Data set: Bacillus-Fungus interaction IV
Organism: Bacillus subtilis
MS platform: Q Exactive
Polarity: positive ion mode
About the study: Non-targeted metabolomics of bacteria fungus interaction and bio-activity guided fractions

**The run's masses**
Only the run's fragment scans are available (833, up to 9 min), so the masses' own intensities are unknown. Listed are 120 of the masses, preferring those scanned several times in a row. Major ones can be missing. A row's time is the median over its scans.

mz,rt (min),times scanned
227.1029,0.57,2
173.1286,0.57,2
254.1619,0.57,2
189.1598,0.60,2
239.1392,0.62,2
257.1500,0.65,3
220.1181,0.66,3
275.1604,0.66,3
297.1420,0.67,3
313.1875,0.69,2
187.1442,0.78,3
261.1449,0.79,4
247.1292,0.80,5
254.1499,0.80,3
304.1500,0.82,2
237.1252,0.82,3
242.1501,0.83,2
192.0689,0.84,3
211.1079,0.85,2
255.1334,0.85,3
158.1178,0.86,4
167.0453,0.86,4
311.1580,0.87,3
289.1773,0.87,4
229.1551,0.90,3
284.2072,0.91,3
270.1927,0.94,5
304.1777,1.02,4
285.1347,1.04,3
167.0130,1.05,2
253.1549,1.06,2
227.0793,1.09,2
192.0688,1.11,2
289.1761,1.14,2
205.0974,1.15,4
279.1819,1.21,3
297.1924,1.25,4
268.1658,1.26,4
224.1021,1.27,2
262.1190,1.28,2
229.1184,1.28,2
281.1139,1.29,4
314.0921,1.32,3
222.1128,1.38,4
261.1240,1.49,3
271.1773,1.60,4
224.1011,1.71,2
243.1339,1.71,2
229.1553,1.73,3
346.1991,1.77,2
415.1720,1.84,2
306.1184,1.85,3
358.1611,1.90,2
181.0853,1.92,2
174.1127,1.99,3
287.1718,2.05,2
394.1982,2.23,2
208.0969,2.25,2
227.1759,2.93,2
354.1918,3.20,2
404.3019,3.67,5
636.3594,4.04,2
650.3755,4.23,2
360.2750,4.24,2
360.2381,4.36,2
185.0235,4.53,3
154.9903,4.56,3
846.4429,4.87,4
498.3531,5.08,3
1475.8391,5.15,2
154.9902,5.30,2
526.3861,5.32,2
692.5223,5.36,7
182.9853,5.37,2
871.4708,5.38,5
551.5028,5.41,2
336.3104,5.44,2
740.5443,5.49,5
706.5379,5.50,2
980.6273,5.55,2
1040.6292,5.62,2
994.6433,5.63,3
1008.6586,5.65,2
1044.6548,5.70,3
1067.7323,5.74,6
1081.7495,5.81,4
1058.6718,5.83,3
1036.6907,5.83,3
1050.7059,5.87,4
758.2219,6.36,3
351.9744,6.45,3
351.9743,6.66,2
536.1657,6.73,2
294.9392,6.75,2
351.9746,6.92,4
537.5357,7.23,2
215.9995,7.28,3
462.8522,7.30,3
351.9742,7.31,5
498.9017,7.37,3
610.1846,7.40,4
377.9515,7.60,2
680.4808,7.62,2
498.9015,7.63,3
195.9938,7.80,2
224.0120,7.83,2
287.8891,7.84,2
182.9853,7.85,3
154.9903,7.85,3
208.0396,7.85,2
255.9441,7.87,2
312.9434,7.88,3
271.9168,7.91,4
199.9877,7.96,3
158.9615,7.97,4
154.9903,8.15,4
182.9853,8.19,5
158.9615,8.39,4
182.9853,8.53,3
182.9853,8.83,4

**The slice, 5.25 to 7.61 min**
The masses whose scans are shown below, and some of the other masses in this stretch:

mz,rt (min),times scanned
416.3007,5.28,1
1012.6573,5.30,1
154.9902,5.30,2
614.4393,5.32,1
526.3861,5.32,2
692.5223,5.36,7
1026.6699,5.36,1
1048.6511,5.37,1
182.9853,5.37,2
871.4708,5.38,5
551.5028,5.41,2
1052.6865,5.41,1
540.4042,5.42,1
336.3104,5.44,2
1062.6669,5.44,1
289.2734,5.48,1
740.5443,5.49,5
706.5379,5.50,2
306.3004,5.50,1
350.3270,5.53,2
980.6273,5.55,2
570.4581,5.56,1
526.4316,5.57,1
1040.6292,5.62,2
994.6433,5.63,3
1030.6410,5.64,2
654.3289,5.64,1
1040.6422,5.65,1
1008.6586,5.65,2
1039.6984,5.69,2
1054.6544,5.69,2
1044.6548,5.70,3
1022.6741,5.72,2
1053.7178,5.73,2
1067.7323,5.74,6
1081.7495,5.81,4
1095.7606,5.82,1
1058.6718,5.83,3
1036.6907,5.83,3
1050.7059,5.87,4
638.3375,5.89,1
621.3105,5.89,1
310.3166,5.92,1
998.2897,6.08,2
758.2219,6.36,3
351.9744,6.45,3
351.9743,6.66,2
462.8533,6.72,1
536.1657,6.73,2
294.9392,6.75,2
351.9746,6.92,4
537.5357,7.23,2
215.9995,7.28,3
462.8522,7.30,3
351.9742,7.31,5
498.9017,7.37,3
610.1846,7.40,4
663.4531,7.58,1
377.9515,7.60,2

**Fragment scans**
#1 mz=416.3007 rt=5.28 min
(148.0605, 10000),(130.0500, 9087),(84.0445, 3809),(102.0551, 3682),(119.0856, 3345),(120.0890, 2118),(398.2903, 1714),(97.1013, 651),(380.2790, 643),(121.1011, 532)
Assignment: Likely formula C22H41NO6 ([M+H]+, ion C22H42NO6+).
Peaks:
398.2903 C22H40NO5+
380.2790 C22H38NO4+
148.0605 C5H10NO4+
130.0500 C5H8NO3+
121.1011 C9H13+
119.0856 C9H11+
102.0551 C4H8NO2+
97.1013 C7H13+
84.0445 C4H6NO+
Ranked candidates for C22H41NO6 [M+H]+:
0.19 CCCCCCCCCCCCCCC(O)CC(=O)NC(CCC(=O)O)C(=O)O (in silico)
0.81 something else

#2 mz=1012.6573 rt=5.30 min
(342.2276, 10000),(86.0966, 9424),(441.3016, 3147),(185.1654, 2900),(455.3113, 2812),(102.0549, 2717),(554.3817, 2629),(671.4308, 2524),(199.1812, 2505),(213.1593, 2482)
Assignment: Fragments with one fitting formula: 102.0549 C4H8NO2+, 86.0966 C5H12N+.

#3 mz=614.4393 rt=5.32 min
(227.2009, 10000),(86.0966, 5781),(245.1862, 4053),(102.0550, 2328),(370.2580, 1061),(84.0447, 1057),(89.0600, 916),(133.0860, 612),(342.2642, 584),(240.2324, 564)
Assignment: Likely formula C32H59N3O8 ([M+H]+, ion C32H60N3O8+). A better scan would help confirm this.
Peaks:
370.2580 C20H36NO5+
342.2642 C19H36NO4+
245.1862 C12H25N2O3+
240.2324 C15H30NO+
227.2009 C14H27O2+
102.0550 C4H8NO2+
86.0966 C5H12N+
84.0447 C4H6NO+

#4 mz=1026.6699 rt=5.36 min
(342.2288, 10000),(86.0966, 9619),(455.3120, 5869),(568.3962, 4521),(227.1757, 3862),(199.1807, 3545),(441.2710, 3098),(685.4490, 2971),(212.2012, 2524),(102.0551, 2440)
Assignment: Level 3: related to the [M+H]+ ion of Surfactin A, CC(C)CCCCCCCC1CC(=O)NC(CCC(=O)O)C(=O)NC(CC(C)C)C(=O)NC(CC(C)C)C(=O)NC(C(C)C)C(=O)NC(CC(=O)O)C(=O)NC(CC(C)C)C(=O)NC(CC(C)C)C(=O)O1, with +H2O (+18.0106 Da). That gives C51H92N7O14+. Probably water added: a hydrated form, or a less dehydrated ion of the same compound; the site is not known. The link is tentative.
Peaks:
227.1757 C12H23N2O2+
212.2012 C13H26NO+
199.1807 C11H23N2O+
102.0551 C4H8NO2+
86.0966 C5H12N+

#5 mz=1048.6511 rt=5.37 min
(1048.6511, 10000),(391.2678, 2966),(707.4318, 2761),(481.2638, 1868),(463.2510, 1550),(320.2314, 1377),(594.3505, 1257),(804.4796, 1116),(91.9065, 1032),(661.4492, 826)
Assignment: Tentatively CC(C)CCCCCCCC(O)CC(=O)NC(CCC(=O)O)C(=O)NC(CC(C)C)C(=O)NC(CC(C)C)C(=O)NC(C(=O)NC(CC(=O)O)C(=O)NC(CC(C)C)C(=O)NC(CC(C)C)C(=O)O)C(C)C or a related isomer (C51H91N7O14, [M+Na]+).

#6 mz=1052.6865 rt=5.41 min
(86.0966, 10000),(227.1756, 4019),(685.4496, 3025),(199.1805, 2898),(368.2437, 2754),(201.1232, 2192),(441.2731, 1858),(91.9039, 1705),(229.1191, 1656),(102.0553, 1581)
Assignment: Level 3: related to the [M+H]+ ion of Surfactin B, CC(C)CCCCCCCCC1CC(=O)NC(CCC(=O)O)C(=O)NC(CC(C)C)C(=O)NC(CC(C)C)C(=O)NC(C(C)C)C(=O)NC(CC(=O)O)C(=O)NC(CC(C)C)C(=O)NC(CC(C)C)C(=O)O1, with +CH2O (+30.0106 Da). Formula C53H93N7O14, [M+H]+. The scaffold is a hypothesis.
Peaks:
227.1756 C12H23N2O2+
201.1232 C9H17N2O3+
199.1805 C11H23N2O+
102.0553 C4H8NO2+
86.0966 C5H12N+

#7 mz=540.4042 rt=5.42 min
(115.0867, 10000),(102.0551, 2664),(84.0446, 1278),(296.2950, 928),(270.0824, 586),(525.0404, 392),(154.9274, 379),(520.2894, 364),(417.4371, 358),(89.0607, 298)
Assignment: Fragments with one fitting formula: 115.0867 C5H11N2O+, 102.0551 C4H8NO2+, 84.0446 C4H6NO+.

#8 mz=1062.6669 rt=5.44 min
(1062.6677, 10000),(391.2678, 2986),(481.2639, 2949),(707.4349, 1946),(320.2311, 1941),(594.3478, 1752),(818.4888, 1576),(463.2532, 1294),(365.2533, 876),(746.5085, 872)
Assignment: Tentatively CC(C)CCCCCCCCC(O)CC(=O)NC(CCC(=O)O)C(=O)NC(CC(C)C)C(=O)NC(CC(C)C)C(=O)NC(C(=O)NC(CC(=O)O)C(=O)NC(CC(C)C)C(=O)NC(CC(C)C)C(=O)O)C(C)C or a related isomer (C52H93N7O14, [M+Na]+). Likely class: Carboxylic acids and derivatives.

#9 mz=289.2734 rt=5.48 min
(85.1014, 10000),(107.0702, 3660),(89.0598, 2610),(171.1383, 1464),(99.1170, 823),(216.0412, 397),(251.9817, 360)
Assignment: Likely formula C17H36O3 ([M+H]+, ion C17H37O3+). Likely class: Organooxygen compounds.
Peaks:
107.0702 C4H11O3+
99.1170 C7H15+
85.1014 C6H13+
Ranked candidates for C17H36O3 [M+H]+:
0.39 2-(2-tridecoxyethoxy)ethanol, CCCCCCCCCCCCCOCCOCCO
0.04 2-[2-(11-methyldodecoxy)ethoxy]ethanol, CC(C)CCCCCCCCCCOCCOCCO
0.03 CCC(C)CCCCCCCCCOCCOCCO (in silico)
0.54 something else

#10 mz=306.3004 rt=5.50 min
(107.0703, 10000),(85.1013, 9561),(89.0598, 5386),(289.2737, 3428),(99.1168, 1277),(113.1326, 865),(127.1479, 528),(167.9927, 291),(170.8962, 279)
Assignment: Elutes with scan 9, and the two masses fit one molecule, C17H36O3, as [M+H]+ there and [M+NH4]+ here. So this ion is probably C17H40NO3+.
Peaks:
289.2737 C17H37O3+
127.1479 C9H19+
113.1326 C8H17+
107.0703 C4H11O3+
99.1168 C7H15+
85.1013 C6H13+
Ranked candidates for C17H36O3 [M+NH4]+:
0.16 2-(2-tridecoxyethoxy)ethanol, CCCCCCCCCCCCCOCCOCCO
0.08 2-[2-(11-methyldodecoxy)ethoxy]ethanol, CC(C)CCCCCCCCCCOCCOCCO
0.03 CCC(C)CCCCCCCCCOCCOCCO (in silico)
0.73 something else

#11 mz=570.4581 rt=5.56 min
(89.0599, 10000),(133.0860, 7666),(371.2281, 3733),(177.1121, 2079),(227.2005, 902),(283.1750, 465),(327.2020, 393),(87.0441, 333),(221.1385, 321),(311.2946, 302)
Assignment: Likely formula C29H60O9 ([M+NH4]+, ion C29H64NO9+). Likely class: Organooxygen compounds.
Peaks:
371.2281 C16H35O9+
283.1750 C12H27O7+
227.2005 C14H27O2+
177.1121 C8H17O4+
133.0860 C6H13O3+
89.0599 C4H9O2+
Ranked candidates for C29H60O9 [M+NH4]+:
0.26 CCCCCCCCCCCC(C)OCCOCCOCCOCCOCCOCCOCCOCCO
0.14 CCCCCCCCCCCCCOCCOCCOCCOCCOCCOCCOCCOCCO
0.04 CCCCCCCCCCC(CC)OCCOCCOCCOCCOCCOCCOCCOCCO (in silico)
0.03 CCCCCCC(CCCCCC)OCCOCCOCCOCCOCCOCCOCCOCCO (in silico)
0.53 something else

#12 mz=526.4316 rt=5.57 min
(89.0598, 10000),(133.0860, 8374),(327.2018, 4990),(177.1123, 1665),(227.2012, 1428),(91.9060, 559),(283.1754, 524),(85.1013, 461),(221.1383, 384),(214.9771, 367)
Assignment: Likely formula C27H56O8 ([M+NH4]+, ion C27H60NO8+).
Peaks:
327.2018 C14H31O8+
283.1754 C12H27O7+
227.2012 C14H27O2+
85.1013 C6H13+
Ranked candidates for C27H56O8 [M+NH4]+:
0.19 CCCCCCCCCCCCCOCCOCCOCCOCCOCCOCCOCCO
0.10 CCCCCCCCCCCC(C)OCCOCCOCCOCCOCCOCCOCCO (in silico)
0.71 something else

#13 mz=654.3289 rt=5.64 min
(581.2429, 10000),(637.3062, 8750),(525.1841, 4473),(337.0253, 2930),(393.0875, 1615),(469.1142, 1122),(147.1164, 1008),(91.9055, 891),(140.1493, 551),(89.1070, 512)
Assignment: Tentatively CC(C)(C)c1ccc(OP2(=O)OCC3(CO2)COP(=O)(Oc2ccc(C(C)(C)C)cc2C(C)(C)C)OC3)c(C(C)(C)C)c1 (C33H50O8P2, [M+NH4]+). Likely class: Organic phosphoric acids and derivatives.
Peaks:
637.3062 C33H51O8P2+
581.2429 C29H43O8P2+
393.0875 C15H23O8P2+
147.1164 C11H15+
Ranked candidates for C33H50O8P2 [M+NH4]+:
0.66 CC(C)(C)c1ccc(OP2(=O)OCC3(CO2)COP(=O)(Oc2ccc(C(C)(C)C)cc2C(C)(C)C)OC3)c(C(C)(C)C)c1
0.34 something else

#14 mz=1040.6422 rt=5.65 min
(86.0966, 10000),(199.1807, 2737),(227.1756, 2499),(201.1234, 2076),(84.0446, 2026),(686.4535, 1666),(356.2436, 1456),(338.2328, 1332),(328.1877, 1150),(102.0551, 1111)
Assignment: Fragments with one fitting formula: 102.0551 C4H8NO2+, 86.0966 C5H12N+, 84.0446 C4H6NO+.

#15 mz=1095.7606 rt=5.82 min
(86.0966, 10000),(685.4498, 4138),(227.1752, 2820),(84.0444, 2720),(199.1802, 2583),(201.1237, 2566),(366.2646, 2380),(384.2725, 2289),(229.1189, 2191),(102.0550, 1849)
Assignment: Likely formula C56H99N7O13 ([M+NH4]+, ion C56H103N8O13+).
Peaks:
227.1752 C12H23N2O2+
201.1237 C9H17N2O3+
199.1802 C11H23N2O+
102.0550 C4H8NO2+
86.0966 C5H12N+
84.0444 C4H6NO+

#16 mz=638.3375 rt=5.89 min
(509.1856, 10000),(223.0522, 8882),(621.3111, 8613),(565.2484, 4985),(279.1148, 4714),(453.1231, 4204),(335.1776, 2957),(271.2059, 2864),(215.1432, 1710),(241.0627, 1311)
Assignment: Tentatively CC(C)(C)c1ccc(OP2OCC3(CO2)COP(=O)(Oc2ccc(C(C)(C)C)cc2C(C)(C)C)OC3)c(C(C)(C)C)c1 (C33H50O7P2, [M+NH4]+).
Peaks:
621.3111 C33H51O7P2+
565.2484 C29H43O7P2+
509.1856 C25H35O7P2+
453.1231 C21H27O7P2+
335.1776 C19H28O3P+
279.1148 C15H20O3P+
271.2059 C19H27O+
241.0627 C11H14O4P+
223.0522 C11H12O3P+
215.1432 C15H19O+
Ranked candidates for C33H50O7P2 [M+NH4]+:
0.54 CC(C)(C)c1ccc(OP2OCC3(CO2)COP(=O)(Oc2ccc(C(C)(C)C)cc2C(C)(C)C)OC3)c(C(C)(C)C)c1
0.46 something else

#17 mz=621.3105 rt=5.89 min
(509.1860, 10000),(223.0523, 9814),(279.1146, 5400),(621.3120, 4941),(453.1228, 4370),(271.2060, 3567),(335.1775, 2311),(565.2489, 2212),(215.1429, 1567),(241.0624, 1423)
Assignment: Elutes with scan 16, and together they fit one molecule, C33H50O7P2, as [M+NH4]+ there and [M+H]+ here. So this ion is probably C33H51O7P2+.
Peaks:
621.3120 precursor
565.2489 C29H43O7P2+
509.1860 C25H35O7P2+
453.1228 C21H27O7P2+
335.1775 C19H28O3P+
279.1146 C15H20O3P+
271.2060 C19H27O+
241.0624 C11H14O4P+
223.0523 C11H12O3P+
215.1429 C15H19O+

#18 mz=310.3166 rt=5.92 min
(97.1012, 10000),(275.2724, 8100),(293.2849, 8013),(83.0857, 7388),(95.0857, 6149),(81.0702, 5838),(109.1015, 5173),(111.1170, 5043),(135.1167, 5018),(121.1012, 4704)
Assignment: Fragments with one fitting formula: 109.1015 C8H13+, 97.1012 C7H13+, 95.0857 C7H11+, 83.0857 C6H11+, 81.0702 C6H9+.

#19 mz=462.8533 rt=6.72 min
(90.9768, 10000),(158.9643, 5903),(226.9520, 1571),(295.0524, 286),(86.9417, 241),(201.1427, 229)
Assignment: Reads as salt cluster ion (C4H8O10Cl2Na6K+).

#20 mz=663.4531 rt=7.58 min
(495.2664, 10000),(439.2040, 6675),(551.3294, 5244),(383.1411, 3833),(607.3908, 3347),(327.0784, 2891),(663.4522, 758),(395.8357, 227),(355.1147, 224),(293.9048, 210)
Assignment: Likely Tris(2,4-di-tert-butylphenyl)phosphate, CC(C)(C)c1ccc(OP(=O)(Oc2ccc(C(C)(C)C)cc2C(C)(C)C)Oc2ccc(C(C)(C)C)cc2C(C)(C)C)c(C(C)(C)C)c1 (C42H63O4P, [M+H]+). Likely class: Organic phosphoric acids and derivatives.
Peaks:
663.4522 precursor
607.3908 C38H56O4P+
551.3294 C34H48O4P+
495.2664 C30H40O4P+
439.2040 C26H32O4P+
383.1411 C22H24O4P+
327.0784 C18H16O4P+
Ranked candidates for C42H63O4P [M+H]+:
0.77 Tris(2,4-di-tert-butylphenyl)phosphate, CC(C)(C)c1ccc(OP(=O)(Oc2ccc(C(C)(C)C)cc2C(C)(C)C)Oc2ccc(C(C)(C)C)cc2C(C)(C)C)c(C(C)(C)C)c1
0.04 tris(3,5-ditert-butylphenyl) phosphate, CC(C)(C)c1cc(OP(=O)(Oc2cc(C(C)(C)C)cc(C(C)(C)C)c2)Oc2cc(C(C)(C)C)cc(C(C)(C)C)c2)cc(C(C)(C)C)c1
0.19 something else

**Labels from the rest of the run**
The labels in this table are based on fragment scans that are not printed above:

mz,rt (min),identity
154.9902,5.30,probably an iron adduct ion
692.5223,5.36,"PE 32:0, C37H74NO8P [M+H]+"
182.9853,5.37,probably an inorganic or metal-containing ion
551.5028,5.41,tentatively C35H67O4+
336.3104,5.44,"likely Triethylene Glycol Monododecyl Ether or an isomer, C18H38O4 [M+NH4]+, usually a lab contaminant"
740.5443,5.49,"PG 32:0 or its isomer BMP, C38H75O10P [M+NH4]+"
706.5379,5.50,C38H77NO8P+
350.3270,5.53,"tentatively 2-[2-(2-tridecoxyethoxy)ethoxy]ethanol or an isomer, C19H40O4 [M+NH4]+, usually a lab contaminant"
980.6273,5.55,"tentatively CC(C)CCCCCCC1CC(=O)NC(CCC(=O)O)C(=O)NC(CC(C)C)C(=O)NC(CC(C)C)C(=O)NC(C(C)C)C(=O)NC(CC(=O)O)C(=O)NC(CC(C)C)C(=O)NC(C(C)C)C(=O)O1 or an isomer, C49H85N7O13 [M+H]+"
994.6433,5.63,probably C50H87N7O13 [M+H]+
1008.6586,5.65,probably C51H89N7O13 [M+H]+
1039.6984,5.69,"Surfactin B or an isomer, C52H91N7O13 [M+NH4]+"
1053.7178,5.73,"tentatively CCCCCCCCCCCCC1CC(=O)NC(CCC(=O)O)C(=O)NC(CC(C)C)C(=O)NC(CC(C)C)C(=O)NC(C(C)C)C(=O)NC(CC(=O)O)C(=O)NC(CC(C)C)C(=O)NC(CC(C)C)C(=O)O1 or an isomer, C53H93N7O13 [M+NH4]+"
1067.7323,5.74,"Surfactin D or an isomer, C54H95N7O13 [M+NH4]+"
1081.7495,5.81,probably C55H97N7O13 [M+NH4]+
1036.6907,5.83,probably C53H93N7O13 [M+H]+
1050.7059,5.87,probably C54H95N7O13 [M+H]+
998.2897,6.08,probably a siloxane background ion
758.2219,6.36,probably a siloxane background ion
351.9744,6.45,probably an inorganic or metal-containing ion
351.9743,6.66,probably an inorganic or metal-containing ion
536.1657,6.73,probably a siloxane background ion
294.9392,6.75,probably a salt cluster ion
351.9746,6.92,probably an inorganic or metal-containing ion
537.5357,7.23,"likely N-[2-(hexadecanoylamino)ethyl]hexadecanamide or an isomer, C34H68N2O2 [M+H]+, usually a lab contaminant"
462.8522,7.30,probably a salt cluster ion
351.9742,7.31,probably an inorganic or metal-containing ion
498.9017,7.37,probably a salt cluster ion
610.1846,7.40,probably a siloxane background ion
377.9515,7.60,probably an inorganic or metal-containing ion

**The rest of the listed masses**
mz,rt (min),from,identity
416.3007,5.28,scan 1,probably C22H41NO6 [M+H]+
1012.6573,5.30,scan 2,unassigned
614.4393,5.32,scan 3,probably C32H59N3O8 [M+H]+
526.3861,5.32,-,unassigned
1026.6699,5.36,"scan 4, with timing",probably [M+H]+ of the molecule that gives 1048.6511 (C51H91N7O14)
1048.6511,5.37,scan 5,"tentatively CC(C)CCCCCCCC(O)CC(=O)NC(CCC(=O)O)C(=O)NC(CC(C)C)C(=O)NC(CC(C)C)C(=O)NC(C(=O)NC(CC(=O)O)C(=O)NC(CC(C)C)C(=O)NC(CC(C)C)C(=O)O)C(C)C or an isomer, C51H91N7O14 [M+Na]+"
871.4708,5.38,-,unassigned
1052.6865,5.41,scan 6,probably C53H93N7O14 [M+H]+
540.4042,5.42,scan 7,unassigned
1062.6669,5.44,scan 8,"tentatively CC(C)CCCCCCCCC(O)CC(=O)NC(CCC(=O)O)C(=O)NC(CC(C)C)C(=O)NC(CC(C)C)C(=O)NC(C(=O)NC(CC(=O)O)C(=O)NC(CC(C)C)C(=O)NC(CC(C)C)C(=O)O)C(C)C or an isomer, C52H93N7O14 [M+Na]+"
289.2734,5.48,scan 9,probably C17H36O3 [M+H]+
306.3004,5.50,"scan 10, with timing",probably [M+NH4]+ of the molecule that gives 289.2734 (C17H36O3)
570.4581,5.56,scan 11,probably C29H60O9 [M+NH4]+
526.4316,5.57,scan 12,probably C27H56O8 [M+NH4]+
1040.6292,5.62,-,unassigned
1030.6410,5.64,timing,probably [M+Na]+ of the molecule that gives 1008.6586 (C51H89N7O13)
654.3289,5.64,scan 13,"tentatively CC(C)(C)c1ccc(OP2(=O)OCC3(CO2)COP(=O)(Oc2ccc(C(C)(C)C)cc2C(C)(C)C)OC3)c(C(C)(C)C)c1, C33H50O8P2 [M+NH4]+, usually a lab contaminant"
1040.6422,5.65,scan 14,unassigned
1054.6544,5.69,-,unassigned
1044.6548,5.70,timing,probably [M+Na]+ of the molecule that gives 1039.6984 (Surfactin B or an isomer)
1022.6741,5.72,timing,probably [M+H]+ of the molecule that gives 1039.6984 (Surfactin B or an isomer)
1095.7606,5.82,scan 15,probably C56H99N7O13 [M+NH4]+
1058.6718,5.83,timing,probably [M+Na]+ of the molecule that gives 1036.6907 (C53H93N7O13)
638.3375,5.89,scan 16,"tentatively CC(C)(C)c1ccc(OP2OCC3(CO2)COP(=O)(Oc2ccc(C(C)(C)C)cc2C(C)(C)C)OC3)c(C(C)(C)C)c1, C33H50O7P2 [M+NH4]+, usually a lab contaminant"
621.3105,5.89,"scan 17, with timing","probably [M+H]+ of the molecule that gives 638.3375 (C33H50O7P2), usually a lab contaminant"
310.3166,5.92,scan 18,unassigned
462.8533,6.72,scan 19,probably a salt cluster ion
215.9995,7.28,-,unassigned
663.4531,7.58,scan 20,"likely Tris(2,4-di-tert-butylphenyl)phosphate, C42H63O4P [M+H]+, usually a lab contaminant"

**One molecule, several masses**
- At 5.37 min, 2 masses probably come from one molecule, tentatively CC(C)CCCCCCCC(O)CC(=O)NC(CCC(=O)O)C(=O)NC(CC(C)C)C(=O)NC(CC(C)C)C(=O)NC(C(=O)NC(CC(=O)O)C(=O)NC(CC(C)C)C(=O)NC(CC(C)C)C(=O)O)C(C)C or an isomer (C51H91N7O14): 1048.6511 [M+Na]+ and 1026.6699 [M+H]+.
- At 5.48 min, 2 masses probably come from one molecule, C17H36O3: 289.2734 [M+H]+ and 306.3004 [M+NH4]+.
- At 5.65 min, 2 masses probably come from one molecule, C51H89N7O13: 1008.6586 [M+H]+ and 1030.6410 [M+Na]+.
- At 5.69 min, 3 masses probably come from one molecule, Surfactin B or an isomer (C52H91N7O13): 1039.6984 [M+NH4]+, 1022.6741 [M+H]+ and 1044.6548 [M+Na]+.
- At 5.83 min, 2 masses probably come from one molecule, C53H93N7O13: 1036.6907 [M+H]+ and 1058.6718 [M+Na]+.
- At 5.89 min, 2 masses probably come from one molecule, tentatively CC(C)(C)c1ccc(OP2OCC3(CO2)COP(=O)(Oc2ccc(C(C)(C)C)cc2C(C)(C)C)OC3)c(C(C)(C)C)c1 (C33H50O7P2), usually a lab contaminant: 638.3375 [M+NH4]+ and 621.3105 [M+H]+.